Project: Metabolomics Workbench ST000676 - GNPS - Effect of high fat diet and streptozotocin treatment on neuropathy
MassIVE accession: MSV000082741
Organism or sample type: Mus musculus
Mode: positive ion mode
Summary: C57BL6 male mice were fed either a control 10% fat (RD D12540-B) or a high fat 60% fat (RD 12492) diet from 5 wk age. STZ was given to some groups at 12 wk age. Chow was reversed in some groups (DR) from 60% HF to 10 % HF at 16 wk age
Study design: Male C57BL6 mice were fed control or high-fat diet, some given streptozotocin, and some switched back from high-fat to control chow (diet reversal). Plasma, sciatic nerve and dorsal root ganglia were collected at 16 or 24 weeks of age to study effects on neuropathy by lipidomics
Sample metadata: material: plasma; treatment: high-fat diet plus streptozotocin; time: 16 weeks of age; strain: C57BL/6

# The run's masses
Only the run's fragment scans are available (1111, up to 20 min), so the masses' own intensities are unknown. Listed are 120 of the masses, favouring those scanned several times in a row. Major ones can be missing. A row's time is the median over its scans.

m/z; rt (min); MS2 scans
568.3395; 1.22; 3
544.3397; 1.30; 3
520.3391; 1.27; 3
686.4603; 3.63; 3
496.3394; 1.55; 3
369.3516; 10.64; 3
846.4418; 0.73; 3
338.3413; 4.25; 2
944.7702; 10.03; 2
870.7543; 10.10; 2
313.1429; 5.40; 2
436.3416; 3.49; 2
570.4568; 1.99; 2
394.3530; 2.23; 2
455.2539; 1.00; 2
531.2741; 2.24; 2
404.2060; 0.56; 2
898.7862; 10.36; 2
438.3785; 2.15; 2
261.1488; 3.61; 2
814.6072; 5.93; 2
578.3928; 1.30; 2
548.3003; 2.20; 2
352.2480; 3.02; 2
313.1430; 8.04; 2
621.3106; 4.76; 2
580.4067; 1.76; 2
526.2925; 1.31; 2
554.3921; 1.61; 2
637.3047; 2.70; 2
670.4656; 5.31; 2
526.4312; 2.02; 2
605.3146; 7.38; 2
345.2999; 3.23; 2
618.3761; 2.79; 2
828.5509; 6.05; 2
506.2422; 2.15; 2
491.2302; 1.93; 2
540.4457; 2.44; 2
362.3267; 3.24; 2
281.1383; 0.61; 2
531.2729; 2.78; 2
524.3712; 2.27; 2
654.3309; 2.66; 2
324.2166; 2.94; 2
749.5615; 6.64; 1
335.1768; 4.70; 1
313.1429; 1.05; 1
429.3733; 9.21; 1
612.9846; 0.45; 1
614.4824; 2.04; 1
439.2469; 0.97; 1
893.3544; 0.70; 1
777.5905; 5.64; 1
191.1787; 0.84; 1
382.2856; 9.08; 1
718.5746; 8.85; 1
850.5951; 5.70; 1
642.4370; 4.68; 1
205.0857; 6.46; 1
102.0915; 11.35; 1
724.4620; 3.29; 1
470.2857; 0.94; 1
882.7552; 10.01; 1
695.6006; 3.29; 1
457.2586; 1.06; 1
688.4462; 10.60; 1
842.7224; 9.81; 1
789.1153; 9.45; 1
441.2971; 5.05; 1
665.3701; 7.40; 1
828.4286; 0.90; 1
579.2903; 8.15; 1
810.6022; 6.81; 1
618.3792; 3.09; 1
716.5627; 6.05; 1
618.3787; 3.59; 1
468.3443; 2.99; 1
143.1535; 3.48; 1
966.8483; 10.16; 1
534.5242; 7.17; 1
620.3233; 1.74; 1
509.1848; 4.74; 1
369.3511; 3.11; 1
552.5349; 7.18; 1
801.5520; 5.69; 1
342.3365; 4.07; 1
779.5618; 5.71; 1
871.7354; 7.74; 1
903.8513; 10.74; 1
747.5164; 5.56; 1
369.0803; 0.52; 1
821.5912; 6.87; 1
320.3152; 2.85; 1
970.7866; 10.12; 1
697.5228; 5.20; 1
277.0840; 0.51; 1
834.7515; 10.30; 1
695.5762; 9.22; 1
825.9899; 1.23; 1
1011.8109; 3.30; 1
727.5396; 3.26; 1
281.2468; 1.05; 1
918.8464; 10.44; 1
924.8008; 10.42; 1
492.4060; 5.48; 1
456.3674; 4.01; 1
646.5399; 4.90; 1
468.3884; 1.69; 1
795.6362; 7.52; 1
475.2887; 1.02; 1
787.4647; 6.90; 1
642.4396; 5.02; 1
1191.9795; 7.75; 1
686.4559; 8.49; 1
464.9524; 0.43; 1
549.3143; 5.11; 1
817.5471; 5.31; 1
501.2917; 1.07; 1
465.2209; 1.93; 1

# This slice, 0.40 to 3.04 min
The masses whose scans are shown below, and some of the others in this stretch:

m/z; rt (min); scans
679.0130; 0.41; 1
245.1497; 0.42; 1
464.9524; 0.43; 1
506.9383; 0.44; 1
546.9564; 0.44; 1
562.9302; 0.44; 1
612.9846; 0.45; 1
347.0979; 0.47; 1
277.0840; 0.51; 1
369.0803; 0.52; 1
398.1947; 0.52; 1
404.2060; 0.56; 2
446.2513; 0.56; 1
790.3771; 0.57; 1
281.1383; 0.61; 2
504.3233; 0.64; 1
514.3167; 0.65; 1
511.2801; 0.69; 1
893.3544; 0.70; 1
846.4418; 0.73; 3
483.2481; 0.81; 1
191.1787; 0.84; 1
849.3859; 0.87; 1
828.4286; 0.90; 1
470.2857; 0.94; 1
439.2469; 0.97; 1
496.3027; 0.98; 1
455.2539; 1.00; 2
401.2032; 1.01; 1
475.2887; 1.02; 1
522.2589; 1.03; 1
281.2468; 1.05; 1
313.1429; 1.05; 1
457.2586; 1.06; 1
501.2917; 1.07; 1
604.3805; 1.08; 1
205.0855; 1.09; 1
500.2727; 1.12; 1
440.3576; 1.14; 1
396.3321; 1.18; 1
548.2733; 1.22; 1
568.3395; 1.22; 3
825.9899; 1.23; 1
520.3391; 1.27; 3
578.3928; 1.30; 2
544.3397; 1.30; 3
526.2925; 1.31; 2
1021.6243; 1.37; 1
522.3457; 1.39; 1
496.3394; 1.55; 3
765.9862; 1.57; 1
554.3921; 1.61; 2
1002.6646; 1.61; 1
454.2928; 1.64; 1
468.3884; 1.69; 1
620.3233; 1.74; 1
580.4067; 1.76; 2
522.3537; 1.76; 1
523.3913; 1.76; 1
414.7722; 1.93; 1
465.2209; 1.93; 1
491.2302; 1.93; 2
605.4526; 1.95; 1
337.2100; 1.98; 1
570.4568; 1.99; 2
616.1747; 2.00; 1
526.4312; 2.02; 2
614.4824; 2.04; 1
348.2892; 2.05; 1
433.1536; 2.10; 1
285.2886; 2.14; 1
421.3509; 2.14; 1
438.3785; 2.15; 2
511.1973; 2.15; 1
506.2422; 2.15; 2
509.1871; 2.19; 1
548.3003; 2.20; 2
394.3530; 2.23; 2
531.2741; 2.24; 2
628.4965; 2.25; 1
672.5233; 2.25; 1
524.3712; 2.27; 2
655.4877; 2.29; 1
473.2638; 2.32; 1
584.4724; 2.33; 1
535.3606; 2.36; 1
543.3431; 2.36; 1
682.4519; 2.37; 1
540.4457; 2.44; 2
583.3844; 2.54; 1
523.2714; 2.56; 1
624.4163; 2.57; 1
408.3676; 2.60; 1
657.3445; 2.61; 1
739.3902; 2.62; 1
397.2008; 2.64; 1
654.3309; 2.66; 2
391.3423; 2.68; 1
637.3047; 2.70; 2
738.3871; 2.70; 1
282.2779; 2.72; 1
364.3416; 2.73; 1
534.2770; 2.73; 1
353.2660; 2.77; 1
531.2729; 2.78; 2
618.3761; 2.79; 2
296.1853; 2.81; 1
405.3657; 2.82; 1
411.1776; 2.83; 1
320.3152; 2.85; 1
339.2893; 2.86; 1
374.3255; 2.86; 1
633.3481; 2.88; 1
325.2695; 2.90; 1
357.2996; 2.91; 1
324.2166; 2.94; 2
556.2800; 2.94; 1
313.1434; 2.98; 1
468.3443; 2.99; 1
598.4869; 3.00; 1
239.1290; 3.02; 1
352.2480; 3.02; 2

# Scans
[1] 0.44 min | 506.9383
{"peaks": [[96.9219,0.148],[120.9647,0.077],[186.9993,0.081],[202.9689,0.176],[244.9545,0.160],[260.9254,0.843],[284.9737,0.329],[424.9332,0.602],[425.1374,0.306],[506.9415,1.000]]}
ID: Reads as inorganic or metal-containing ion.

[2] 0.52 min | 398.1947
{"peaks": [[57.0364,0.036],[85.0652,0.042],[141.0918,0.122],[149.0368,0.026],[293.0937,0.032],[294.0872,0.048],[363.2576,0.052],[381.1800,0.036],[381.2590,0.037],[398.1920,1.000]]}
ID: Composition C21H29NNaO5+; not identified further. This ion alone may not settle the call.

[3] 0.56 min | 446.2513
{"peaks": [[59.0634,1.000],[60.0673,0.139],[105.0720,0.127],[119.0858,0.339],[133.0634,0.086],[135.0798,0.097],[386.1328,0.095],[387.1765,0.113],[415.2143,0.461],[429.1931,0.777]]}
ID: Precursor loses C3H9N to 387.1765. Low-mass fragments fit 119.0858 C9H11+.

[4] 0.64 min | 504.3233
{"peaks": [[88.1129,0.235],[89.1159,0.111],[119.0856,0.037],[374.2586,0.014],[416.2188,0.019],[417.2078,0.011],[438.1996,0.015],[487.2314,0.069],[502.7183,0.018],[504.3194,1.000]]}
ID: Low-mass fragments fit 119.0856 C9H11+, 88.1129 C5H14N+.

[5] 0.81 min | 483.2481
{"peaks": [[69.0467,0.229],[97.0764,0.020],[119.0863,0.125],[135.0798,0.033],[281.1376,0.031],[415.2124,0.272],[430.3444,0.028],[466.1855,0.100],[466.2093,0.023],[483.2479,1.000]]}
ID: Low-mass fragments fit 119.0863 C9H11+, 97.0764 C5H9N2+.

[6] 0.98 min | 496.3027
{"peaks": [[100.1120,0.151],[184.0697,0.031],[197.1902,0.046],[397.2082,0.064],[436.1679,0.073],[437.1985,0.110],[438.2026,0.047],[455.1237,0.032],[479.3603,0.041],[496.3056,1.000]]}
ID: Low-mass fragments fit 100.1120 C6H14N+.

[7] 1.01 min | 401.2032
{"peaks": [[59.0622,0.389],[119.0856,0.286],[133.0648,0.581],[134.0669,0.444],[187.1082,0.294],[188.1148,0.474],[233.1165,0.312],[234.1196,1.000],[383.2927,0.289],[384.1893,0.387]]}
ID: Low-mass fragments fit 119.0856 C9H11+.

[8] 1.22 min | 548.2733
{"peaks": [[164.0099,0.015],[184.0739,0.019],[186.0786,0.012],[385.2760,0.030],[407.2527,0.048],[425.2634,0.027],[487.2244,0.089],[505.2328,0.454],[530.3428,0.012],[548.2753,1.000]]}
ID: A weak lead: LPE 22:6, C27H44NO7P, [M+Na]+.
Annotated peaks:
- 385.2760 C25H37O3+
- 487.2244 C25H37NaO6P+ (C2H7NO lost)
- 505.2328 C25H39NaO7P+ (C2H5N lost)
- 548.2753 precursor

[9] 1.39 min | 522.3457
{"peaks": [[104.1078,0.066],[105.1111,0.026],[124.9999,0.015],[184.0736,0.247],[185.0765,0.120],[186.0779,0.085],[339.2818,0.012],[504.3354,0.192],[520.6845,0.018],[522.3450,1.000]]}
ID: Ion formula probably C26H51NO7P+. The selected precursor is its M+2 isotope peak.

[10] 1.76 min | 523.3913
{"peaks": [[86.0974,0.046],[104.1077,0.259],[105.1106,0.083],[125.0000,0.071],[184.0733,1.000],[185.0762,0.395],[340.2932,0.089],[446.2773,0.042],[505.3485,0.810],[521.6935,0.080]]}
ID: A weak lead: LPC O-18:2, C26H52NO6P, [M+NH4]+.
Annotated peaks:
- 86.0974 C5H12N+
- 104.1077 C5H14NO+
- 125.0000 C2H6O4P+
- 184.0733 C5H15NO4P+

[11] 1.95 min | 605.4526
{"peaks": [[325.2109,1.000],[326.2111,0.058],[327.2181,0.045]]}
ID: Candidate ion formulas, none certain: C35H61N2O6+, score 0.16.

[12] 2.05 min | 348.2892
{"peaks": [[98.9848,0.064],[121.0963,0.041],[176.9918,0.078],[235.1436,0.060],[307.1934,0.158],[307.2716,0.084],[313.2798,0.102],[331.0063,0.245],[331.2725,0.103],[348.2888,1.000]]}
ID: Ion formula probably C22H38NO2+.

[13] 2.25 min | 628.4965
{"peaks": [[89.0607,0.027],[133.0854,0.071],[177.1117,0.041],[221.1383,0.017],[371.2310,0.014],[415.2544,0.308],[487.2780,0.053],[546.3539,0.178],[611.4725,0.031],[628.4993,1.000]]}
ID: Ion C32H70NO10+, likely [M+NH4]+ of C32H66O10; structure open.
Chance of each structure for C32H66O10 [M+NH4]+:
- CCCCCCCCCCCCCCOCCOCCOCCOCCOCCOCCOCCOCCOCCO (0.44)
- CCCCCCCCCCCCC(C)OCCOCCOCCOCCOCCOCCOCCOCCOCCO (in silico) (0.03)
- none of these (0.53)
Annotated peaks:
- 89.0607 C4H9O2+
- 133.0854 C6H13O3+
- 177.1117 C8H17O4+
- 221.1383 C10H21O5+
- 415.2544 C18H39O10+
- 611.4725 C32H67O10+ (NH3 lost)
- 628.4993 precursor

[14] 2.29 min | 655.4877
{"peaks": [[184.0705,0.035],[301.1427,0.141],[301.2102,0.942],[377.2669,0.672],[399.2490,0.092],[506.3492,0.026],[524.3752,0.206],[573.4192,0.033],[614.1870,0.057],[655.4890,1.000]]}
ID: Candidate ion formulas, none certain: C36H67N2O8+, score 0.09.

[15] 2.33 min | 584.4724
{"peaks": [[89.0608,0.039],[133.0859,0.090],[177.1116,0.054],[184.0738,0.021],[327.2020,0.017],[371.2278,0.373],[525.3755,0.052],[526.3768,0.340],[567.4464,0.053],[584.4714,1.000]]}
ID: [M+NH4]+ of C30H62O9; a weak lead is CCCCCCCCCCCCCCOCCOCCOCCOCCOCCOCCOCCOCCO or something close to it. Class: Organooxygen compounds.
Chance of each structure for C30H62O9 [M+NH4]+:
- CCCCCCCCCCCCCCOCCOCCOCCOCCOCCOCCOCCOCCO (0.39)
- CCCCCCCCCCCCC(C)OCCOCCOCCOCCOCCOCCOCCOCCO (in silico) (0.05)
- none of these (0.56)
Annotated peaks:
- 89.0608 C4H9O2+
- 133.0859 C6H13O3+
- 177.1116 C8H17O4+
- 327.2020 C14H31O8+
- 371.2278 C16H35O9+
- 567.4464 C30H63O9+ (NH3 lost)
- 584.4714 precursor

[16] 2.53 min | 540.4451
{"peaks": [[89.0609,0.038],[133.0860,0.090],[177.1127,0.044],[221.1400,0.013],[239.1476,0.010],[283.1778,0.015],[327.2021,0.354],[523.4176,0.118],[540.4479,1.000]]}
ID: Ion C28H62NO8+, likely [M+NH4]+ of C28H58O8; structure open.
Chance of each structure for C28H58O8 [M+NH4]+:
- CCCCCCCCCCCCCCOCCOCCOCCOCCOCCOCCOCCO (0.26)
- CCCCCCCCCCCCC(C)OCCOCCOCCOCCOCCOCCOCCO (in silico) (0.06)
- none of these (0.68)
Annotated peaks:
- 327.2021 C14H31O8+
- 523.4176 C28H59O8+ (NH3 lost)
- 540.4479 precursor

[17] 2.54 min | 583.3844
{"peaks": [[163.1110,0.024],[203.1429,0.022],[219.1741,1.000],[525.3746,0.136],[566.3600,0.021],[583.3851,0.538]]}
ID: Ion formula probably C33H51N4O5+.
Chance of each structure for C33H47N3O5 [M+NH4]+:
- CC(C)(C)c1cc(Cn2c(=O)[nH]c(=O)n(Cc3cc(C(C)(C)C)c(O)c(C(C)(C)C)c3)c2=O)cc(C(C)(C)C)c1O (0.46)
- none of these (0.54)
Annotated peaks:
- 219.1741 C15H23O+
- 583.3851 precursor

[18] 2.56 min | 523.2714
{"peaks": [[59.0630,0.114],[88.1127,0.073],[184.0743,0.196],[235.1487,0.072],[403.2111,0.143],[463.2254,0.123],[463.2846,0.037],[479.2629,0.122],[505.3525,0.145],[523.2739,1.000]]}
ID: Low-mass fragments fit 88.1127 C5H14N+.

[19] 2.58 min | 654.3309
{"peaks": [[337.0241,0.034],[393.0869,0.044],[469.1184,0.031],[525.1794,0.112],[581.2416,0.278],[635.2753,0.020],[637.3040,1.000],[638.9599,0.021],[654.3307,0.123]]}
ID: Tentatively CC(C)(C)c1ccc(OP2(=O)OCC3(CO2)COP(=O)(Oc2ccc(C(C)(C)C)cc2C(C)(C)C)OC3)c(C(C)(C)C)c1 (C33H50O8P2, [M+NH4]+).
Chance of each structure for C33H50O8P2 [M+NH4]+:
- CC(C)(C)c1ccc(OP2(=O)OCC3(CO2)COP(=O)(Oc2ccc(C(C)(C)C)cc2C(C)(C)C)OC3)c(C(C)(C)C)c1 (0.63)
- none of these (0.37)
Annotated peaks:
- 393.0869 C15H23O8P2+
- 525.1794 C25H35O8P2+
- 581.2416 C29H43O8P2+ (C4H11N lost)
- 637.3040 C33H51O8P2+ (NH3 lost)
- 654.3307 precursor

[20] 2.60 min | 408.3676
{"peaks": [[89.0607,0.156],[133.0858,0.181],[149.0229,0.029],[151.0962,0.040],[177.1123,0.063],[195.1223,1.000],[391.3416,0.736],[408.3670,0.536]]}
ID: [M+NH4]+ of C22H46O5; a weak lead is 2-[2-[2-(2-tetradecoxyethoxy)ethoxy]ethoxy]ethanol, CCCCCCCCCCCCCCOCCOCCOCCOCCO or something close to it.
Annotated peaks:
- 151.0962 C6H15O4+
- 195.1223 C8H19O5+
- 391.3416 C22H47O5+ (NH3 lost)
- 408.3670 precursor

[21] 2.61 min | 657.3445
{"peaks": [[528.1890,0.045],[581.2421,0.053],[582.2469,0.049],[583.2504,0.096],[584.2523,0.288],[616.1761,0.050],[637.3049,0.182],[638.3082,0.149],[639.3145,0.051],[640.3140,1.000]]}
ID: Candidate ion formulas, none certain: C36H48F3N4O2S+, score 0.66; C28H53N2O15+, score 0.21; C41H45N4O4+, score 0.12. Under C36H48F3N4O2S+: peaks explained: 640.3140 C36H45F3N3O2S+, 584.2523 C32H37F3N3O2S+, 528.1890 C28H29F3N3O2S+.

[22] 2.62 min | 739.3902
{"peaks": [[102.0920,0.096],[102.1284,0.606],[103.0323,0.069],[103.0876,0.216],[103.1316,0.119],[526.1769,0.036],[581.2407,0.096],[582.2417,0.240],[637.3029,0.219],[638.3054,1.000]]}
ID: Low-mass fragments fit 103.0876 C4H11N2O+, 102.1284 C6H16N+, 102.0920 C5H12NO+.

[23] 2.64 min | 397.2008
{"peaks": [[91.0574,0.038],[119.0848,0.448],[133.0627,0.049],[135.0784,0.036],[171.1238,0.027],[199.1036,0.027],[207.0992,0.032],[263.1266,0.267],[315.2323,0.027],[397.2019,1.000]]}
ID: Ion formula probably C24H29O5+. This spectrum alone may not be enough to confirm it.
Annotated peaks:
- 119.0848 C9H11+
- 263.1266 C15H19O4+
- 397.2019 precursor

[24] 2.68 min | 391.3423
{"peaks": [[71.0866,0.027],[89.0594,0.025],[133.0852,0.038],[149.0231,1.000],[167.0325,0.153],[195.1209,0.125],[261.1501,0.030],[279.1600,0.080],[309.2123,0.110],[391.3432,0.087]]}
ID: Ion formula probably C22H47O5+. This spectrum alone may not be enough to confirm it.

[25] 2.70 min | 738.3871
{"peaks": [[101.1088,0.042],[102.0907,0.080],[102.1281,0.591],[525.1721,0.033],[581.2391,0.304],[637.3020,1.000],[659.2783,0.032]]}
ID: Low-mass fragments fit 102.1281 C6H16N+. Candidate ion formulas, none certain: C41H56NO11+, score 0.10.

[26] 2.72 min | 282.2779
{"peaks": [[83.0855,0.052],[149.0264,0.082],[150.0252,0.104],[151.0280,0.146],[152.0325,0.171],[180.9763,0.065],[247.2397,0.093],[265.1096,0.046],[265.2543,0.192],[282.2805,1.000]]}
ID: Ion formula probably C18H36NO+.

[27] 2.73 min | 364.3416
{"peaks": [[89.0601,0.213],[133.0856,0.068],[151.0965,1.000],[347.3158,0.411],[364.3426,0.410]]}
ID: Likely 2-[2-(2-tetradecoxyethoxy)ethoxy]ethanol, CCCCCCCCCCCCCCOCCOCCOCCO or a close isomer (C20H42O4, [M+NH4]+).
Annotated peaks:
- 151.0965 C6H15O4+
- 347.3158 C20H43O4+ (NH3 lost)
- 364.3426 precursor

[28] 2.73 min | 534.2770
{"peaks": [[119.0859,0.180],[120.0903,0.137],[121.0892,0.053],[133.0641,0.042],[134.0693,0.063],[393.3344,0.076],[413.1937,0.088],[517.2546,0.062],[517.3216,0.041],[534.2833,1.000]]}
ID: Low-mass fragments fit 119.0859 C9H11+.

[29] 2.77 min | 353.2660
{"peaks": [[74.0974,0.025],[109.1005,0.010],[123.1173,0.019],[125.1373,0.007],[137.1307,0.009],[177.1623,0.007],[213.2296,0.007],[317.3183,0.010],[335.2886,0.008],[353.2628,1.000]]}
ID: Low-mass fragments fit 123.1173 C9H15+, 74.0974 C4H12N+.

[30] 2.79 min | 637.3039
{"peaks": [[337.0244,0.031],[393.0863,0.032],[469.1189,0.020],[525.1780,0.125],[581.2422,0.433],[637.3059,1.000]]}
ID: This mass peaks at the same time as that of scan 19, and the two masses fit one molecule, C33H50O8P2, as [M+NH4]+ there and [M+H]+ here. That would make the ion C33H51O8P2+.
Annotated peaks:
- 393.0863 C15H23O8P2+
- 469.1189 C21H27O8P2+
- 525.1780 C25H35O8P2+
- 581.2422 C29H43O8P2+ (C4H8 lost)
- 637.3059 precursor

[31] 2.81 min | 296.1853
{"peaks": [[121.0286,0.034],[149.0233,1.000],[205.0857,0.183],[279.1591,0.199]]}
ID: Likely Dibutyl phthalate, CCCCOC(=O)c1ccccc1C(=O)OCCCC or a close isomer (C16H22O4, [M+NH4]+).
Chance of each structure for C16H22O4 [M+NH4]+:
- Dibutyl phthalate, CCCCOC(=O)c1ccccc1C(=O)OCCCC (0.45)
- Diisobutyl phthalate, CC(C)COC(=O)c1ccccc1C(=O)OCC(C)C (0.03)
- none of these (0.52)
Annotated peaks:
- 149.0233 C8H5O3+
- 279.1591 C16H23O4+ (NH3 lost)

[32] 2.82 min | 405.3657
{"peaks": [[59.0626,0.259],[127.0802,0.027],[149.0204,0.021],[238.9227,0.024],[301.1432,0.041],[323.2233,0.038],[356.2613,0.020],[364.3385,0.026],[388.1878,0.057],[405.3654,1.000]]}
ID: Unknown.

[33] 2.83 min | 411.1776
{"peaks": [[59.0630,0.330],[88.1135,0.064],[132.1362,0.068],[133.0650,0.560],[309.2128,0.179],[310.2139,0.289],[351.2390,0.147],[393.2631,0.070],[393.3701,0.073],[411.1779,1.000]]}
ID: Ion formula probably C22H28NaO6+.

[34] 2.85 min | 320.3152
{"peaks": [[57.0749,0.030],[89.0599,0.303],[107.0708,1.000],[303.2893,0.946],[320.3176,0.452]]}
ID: [M+NH4]+ of C18H38O3; a weak lead is 2-(2-tetradecoxyethoxy)ethanol, CCCCCCCCCCCCCCOCCOCCO or something close to it.
Annotated peaks:
- 107.0708 C4H11O3+
- 303.2893 C18H39O3+ (NH3 lost)
- 320.3176 precursor

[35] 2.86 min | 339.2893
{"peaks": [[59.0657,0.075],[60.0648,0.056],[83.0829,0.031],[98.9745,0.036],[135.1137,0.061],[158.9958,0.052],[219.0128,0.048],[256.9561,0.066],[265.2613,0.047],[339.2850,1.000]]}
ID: No annotation.

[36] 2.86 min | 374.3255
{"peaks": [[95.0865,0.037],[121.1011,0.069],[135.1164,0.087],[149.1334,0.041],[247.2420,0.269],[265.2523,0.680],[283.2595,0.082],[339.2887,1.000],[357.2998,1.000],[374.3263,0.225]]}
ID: [M+NH4]+ of MG 18:1, C21H40O4.
Annotated peaks:
- 121.1011 C9H13+
- 135.1164 C10H15+
- 149.1334 C11H17+
- 247.2420 C18H31+
- 265.2523 C18H33O+
- 339.2887 C21H39O3+ (H2O + NH3 lost)
- 357.2998 C21H41O4+ (NH3 lost)
- 374.3263 precursor

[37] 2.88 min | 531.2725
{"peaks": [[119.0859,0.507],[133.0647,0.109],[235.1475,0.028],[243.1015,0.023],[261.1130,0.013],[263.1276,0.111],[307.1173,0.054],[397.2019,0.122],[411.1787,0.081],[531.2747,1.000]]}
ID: Low-mass fragments fit 119.0859 C9H11+. Candidate ion formulas, none certain: C33H39O6+, score 0.38; C26H44O9P+, score 0.32.

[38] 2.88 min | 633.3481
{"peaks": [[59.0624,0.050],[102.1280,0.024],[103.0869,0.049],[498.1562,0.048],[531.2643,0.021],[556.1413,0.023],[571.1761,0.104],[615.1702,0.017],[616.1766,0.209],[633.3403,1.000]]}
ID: Low-mass fragments fit 103.0869 C4H11N2O+, 102.1280 C6H16N+.

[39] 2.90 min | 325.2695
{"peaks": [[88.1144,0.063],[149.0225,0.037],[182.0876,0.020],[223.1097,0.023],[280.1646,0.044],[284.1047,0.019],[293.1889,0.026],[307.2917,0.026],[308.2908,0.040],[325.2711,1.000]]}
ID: Appears at about the same time as scan 34, and the two masses fit one molecule, C18H38O3, as [M+NH4]+ there and [M+Na]+ here. So this ion is probably C18H38NaO3+.

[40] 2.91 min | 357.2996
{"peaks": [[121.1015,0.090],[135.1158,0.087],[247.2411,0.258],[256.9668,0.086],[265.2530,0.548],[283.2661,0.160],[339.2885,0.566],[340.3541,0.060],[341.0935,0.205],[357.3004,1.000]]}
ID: Appears at about the same time as scan 36, and the two masses fit one molecule, C21H40O4, as [M+NH4]+ there and [M+H]+ here. A weak lead: MG 18:1, C21H40O4, [M+H]+. This ion alone may not settle the call.
Annotated peaks:
- 121.1015 C9H13+
- 135.1158 C10H15+
- 247.2411 C18H31+
- 265.2530 C18H33O+ (C3H8O3 lost)
- 339.2885 C21H39O3+ (H2O lost)
- 357.3004 precursor

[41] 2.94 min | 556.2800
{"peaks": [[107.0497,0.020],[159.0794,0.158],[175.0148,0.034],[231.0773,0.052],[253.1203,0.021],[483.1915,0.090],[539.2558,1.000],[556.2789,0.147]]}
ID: Precursor loses NH3 to 539.2558. Candidate ion formulas, none certain: C33H38N3O5+, score 0.34.

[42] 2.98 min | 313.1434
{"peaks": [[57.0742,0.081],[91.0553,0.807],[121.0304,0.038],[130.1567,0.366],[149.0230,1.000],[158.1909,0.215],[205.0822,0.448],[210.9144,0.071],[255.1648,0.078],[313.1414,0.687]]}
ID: Ion formula probably C19H21O4+. This spectrum alone may not be enough to confirm it.
Chance of each structure for C19H20O4 [M+H]+:
- Benzyl butyl phthalate, CCCCOC(=O)c1ccccc1C(=O)OCc1ccccc1 (0.56)
- none of these (0.44)
Annotated peaks:
- 91.0553 C7H7+
- 149.0230 C8H5O3+
- 313.1414 precursor

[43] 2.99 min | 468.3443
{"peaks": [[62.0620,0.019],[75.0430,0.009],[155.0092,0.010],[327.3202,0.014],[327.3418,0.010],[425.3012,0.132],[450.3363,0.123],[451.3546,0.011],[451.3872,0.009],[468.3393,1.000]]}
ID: Precursor loses H2O to 450.3363. Candidate ion formulas, none certain: C23H51NO6P+, score 0.67. Top candidate: [M+H]+ of C23H50NO6P. Under C23H51NO6P+: peaks explained: 450.3363 C23H49NO5P+, 425.3012 C21H46O6P+, 75.0430 C3H7O2+.

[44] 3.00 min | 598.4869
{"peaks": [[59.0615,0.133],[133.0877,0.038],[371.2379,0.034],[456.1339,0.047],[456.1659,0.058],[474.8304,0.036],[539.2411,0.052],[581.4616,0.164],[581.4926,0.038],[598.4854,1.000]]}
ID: Precursor loses NH3 to 581.4616. Low-mass fragments fit 59.0615 C2H7N2+.

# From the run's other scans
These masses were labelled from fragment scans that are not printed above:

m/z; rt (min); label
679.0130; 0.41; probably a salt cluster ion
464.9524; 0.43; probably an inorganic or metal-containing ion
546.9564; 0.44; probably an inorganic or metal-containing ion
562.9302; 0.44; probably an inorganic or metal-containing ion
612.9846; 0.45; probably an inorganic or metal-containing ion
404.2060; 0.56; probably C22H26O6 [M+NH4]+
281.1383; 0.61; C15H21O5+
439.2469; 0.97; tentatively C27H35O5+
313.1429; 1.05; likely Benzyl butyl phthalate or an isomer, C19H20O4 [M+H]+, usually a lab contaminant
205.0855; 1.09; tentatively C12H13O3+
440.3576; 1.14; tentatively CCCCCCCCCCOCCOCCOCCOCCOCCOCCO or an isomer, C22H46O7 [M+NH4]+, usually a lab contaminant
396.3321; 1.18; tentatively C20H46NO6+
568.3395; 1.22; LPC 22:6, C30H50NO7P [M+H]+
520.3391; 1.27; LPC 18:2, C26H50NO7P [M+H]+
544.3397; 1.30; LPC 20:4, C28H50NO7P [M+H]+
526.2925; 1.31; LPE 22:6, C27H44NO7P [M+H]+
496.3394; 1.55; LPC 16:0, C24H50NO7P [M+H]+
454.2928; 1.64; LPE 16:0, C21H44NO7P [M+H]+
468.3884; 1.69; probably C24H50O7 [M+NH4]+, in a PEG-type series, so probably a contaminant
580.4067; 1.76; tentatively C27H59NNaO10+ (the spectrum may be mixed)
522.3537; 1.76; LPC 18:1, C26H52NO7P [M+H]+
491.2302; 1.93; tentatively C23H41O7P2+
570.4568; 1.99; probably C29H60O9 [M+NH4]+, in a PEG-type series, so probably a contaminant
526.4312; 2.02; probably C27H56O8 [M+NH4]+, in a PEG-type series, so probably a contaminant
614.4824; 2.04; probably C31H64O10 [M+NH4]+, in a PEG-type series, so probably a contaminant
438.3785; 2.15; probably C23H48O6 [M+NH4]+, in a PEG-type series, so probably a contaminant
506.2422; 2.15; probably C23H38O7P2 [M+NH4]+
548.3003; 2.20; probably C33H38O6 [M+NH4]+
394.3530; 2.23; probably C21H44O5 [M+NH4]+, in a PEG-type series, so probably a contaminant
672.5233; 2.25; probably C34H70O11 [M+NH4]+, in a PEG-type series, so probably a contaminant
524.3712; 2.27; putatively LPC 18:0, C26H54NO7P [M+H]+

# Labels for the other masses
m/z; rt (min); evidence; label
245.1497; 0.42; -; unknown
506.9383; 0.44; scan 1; probably an inorganic or metal-containing ion
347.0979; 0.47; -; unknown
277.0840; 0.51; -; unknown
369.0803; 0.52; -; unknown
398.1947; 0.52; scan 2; probably C21H29NNaO5+
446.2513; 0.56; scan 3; unknown
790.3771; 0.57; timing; probably [2M+NH4]+ of the molecule that gives 404.2060 (C22H26O6)
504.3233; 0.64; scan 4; unknown
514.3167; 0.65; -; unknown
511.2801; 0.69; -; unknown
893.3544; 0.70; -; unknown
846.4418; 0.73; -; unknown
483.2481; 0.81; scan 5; unknown
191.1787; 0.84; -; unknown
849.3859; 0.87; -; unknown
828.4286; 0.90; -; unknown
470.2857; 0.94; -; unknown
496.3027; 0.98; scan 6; unknown
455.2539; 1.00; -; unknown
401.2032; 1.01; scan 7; unknown
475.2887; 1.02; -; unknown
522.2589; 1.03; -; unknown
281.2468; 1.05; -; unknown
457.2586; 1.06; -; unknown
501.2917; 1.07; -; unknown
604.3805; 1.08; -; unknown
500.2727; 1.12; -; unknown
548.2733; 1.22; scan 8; tentatively LPE 22:6, C27H44NO7P [M+Na]+
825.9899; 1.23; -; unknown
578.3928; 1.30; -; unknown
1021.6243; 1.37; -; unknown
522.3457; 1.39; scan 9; perhaps an isotope peak of C26H51NO7P+
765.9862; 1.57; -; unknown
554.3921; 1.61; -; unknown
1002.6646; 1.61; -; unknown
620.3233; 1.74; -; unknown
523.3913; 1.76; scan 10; tentatively LPC O-18:2, C26H52NO6P [M+NH4]+
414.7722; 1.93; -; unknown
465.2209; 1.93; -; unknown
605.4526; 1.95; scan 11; unknown
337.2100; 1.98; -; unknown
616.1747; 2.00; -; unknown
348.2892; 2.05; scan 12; tentatively C22H38NO2+
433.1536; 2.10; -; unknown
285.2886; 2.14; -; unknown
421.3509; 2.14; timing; probably [M+H]+ of the molecule that gives 438.3785 (C23H48O6), in a PEG-type series, so probably a contaminant
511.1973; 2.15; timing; probably [M+Na]+ of the molecule that gives 506.2422 (C23H38O7P2)
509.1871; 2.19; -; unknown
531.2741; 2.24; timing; probably [M+H]+ of the molecule that gives 548.3003 (C33H38O6)
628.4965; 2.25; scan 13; probably C32H66O10 [M+NH4]+, in a PEG-type series, so probably a contaminant
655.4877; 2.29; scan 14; unknown
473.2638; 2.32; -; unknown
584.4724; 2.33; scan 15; tentatively CCCCCCCCCCCCCCOCCOCCOCCOCCOCCOCCOCCOCCO or an isomer, C30H62O9 [M+NH4]+, usually a lab contaminant
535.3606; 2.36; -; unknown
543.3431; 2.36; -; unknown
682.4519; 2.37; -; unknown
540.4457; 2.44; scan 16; probably C28H58O8 [M+NH4]+, in a PEG-type series, so probably a contaminant
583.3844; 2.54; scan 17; tentatively C33H51N4O5+
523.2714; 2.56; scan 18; unknown
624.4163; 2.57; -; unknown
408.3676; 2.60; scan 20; tentatively 2-[2-[2-(2-tetradecoxyethoxy)ethoxy]ethoxy]ethanol or an isomer, C22H46O5 [M+NH4]+, usually a lab contaminant
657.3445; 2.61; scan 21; unknown
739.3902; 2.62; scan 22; unknown
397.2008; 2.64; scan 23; tentatively C24H29O5+
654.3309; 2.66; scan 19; tentatively CC(C)(C)c1ccc(OP2(=O)OCC3(CO2)COP(=O)(Oc2ccc(C(C)(C)C)cc2C(C)(C)C)OC3)c(C(C)(C)C)c1, C33H50O8P2 [M+NH4]+, usually a lab contaminant
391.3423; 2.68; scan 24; tentatively C22H47O5+
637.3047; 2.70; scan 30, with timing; probably [M+H]+ of the molecule that gives 654.3309 (C33H50O8P2), usually a lab contaminant
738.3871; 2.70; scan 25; unknown
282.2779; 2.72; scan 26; tentatively C18H36NO+
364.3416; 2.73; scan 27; likely 2-[2-(2-tetradecoxyethoxy)ethoxy]ethanol or an isomer, C20H42O4 [M+NH4]+, usually a lab contaminant
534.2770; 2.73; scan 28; unknown
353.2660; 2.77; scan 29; unknown
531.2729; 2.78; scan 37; unknown
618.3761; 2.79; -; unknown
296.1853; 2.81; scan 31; likely Dibutyl phthalate or an isomer, C16H22O4 [M+NH4]+, usually a lab contaminant
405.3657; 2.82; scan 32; unknown
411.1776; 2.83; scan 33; tentatively C22H28NaO6+
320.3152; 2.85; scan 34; tentatively 2-(2-tetradecoxyethoxy)ethanol or an isomer, C18H38O3 [M+NH4]+, usually a lab contaminant
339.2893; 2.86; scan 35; unknown
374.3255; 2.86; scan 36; MG 18:1, C21H40O4 [M+NH4]+
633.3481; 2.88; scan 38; unknown
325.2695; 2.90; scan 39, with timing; probably [M+Na]+ of the molecule that gives 320.3152 (tentatively 2-(2-tetradecoxyethoxy)ethanol or an isomer), usually a lab contaminant
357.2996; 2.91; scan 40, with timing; probably [M+H]+ of the molecule that gives 374.3255 (MG 18:1)
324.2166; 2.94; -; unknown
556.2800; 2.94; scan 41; unknown
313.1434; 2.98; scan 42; tentatively C19H21O4+
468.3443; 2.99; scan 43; unknown
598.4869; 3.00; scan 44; unknown
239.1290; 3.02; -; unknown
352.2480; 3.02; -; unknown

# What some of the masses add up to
- At 0.56 min, 2 masses probably come from one molecule, C22H26O6: 404.2060 [M+NH4]+ and 790.3771 [2M+NH4]+.
- At 2.15 min, 2 masses probably come from one molecule, C23H48O6, in a PEG-type series, so probably a contaminant: 438.3785 [M+NH4]+ and 421.3509 [M+H]+.
- At 2.15 min, 2 masses probably come from one molecule, C23H38O7P2: 506.2422 [M+NH4]+ and 511.1973 [M+Na]+.
- At 2.20 min, 2 masses probably come from one molecule, C33H38O6: 548.3003 [M+NH4]+ and 531.2741 [M+H]+.
- At 2.66 min, 2 masses probably come from one molecule, tentatively CC(C)(C)c1ccc(OP2(=O)OCC3(CO2)COP(=O)(Oc2ccc(C(C)(C)C)cc2C(C)(C)C)OC3)c(C(C)(C)C)c1 (C33H50O8P2), usually a lab contaminant: 654.3309 [M+NH4]+ and 637.3047 [M+H]+.
- At 2.85 min, 2 masses probably come from one molecule, tentatively 2-(2-tetradecoxyethoxy)ethanol or an isomer (C18H38O3), usually a lab contaminant: 320.3152 [M+NH4]+ and 325.2695 [M+Na]+.
- At 2.86 min, 2 masses probably come from one molecule, MG 18:1 (C21H40O4): 374.3255 [M+NH4]+ and 357.2996 [M+H]+.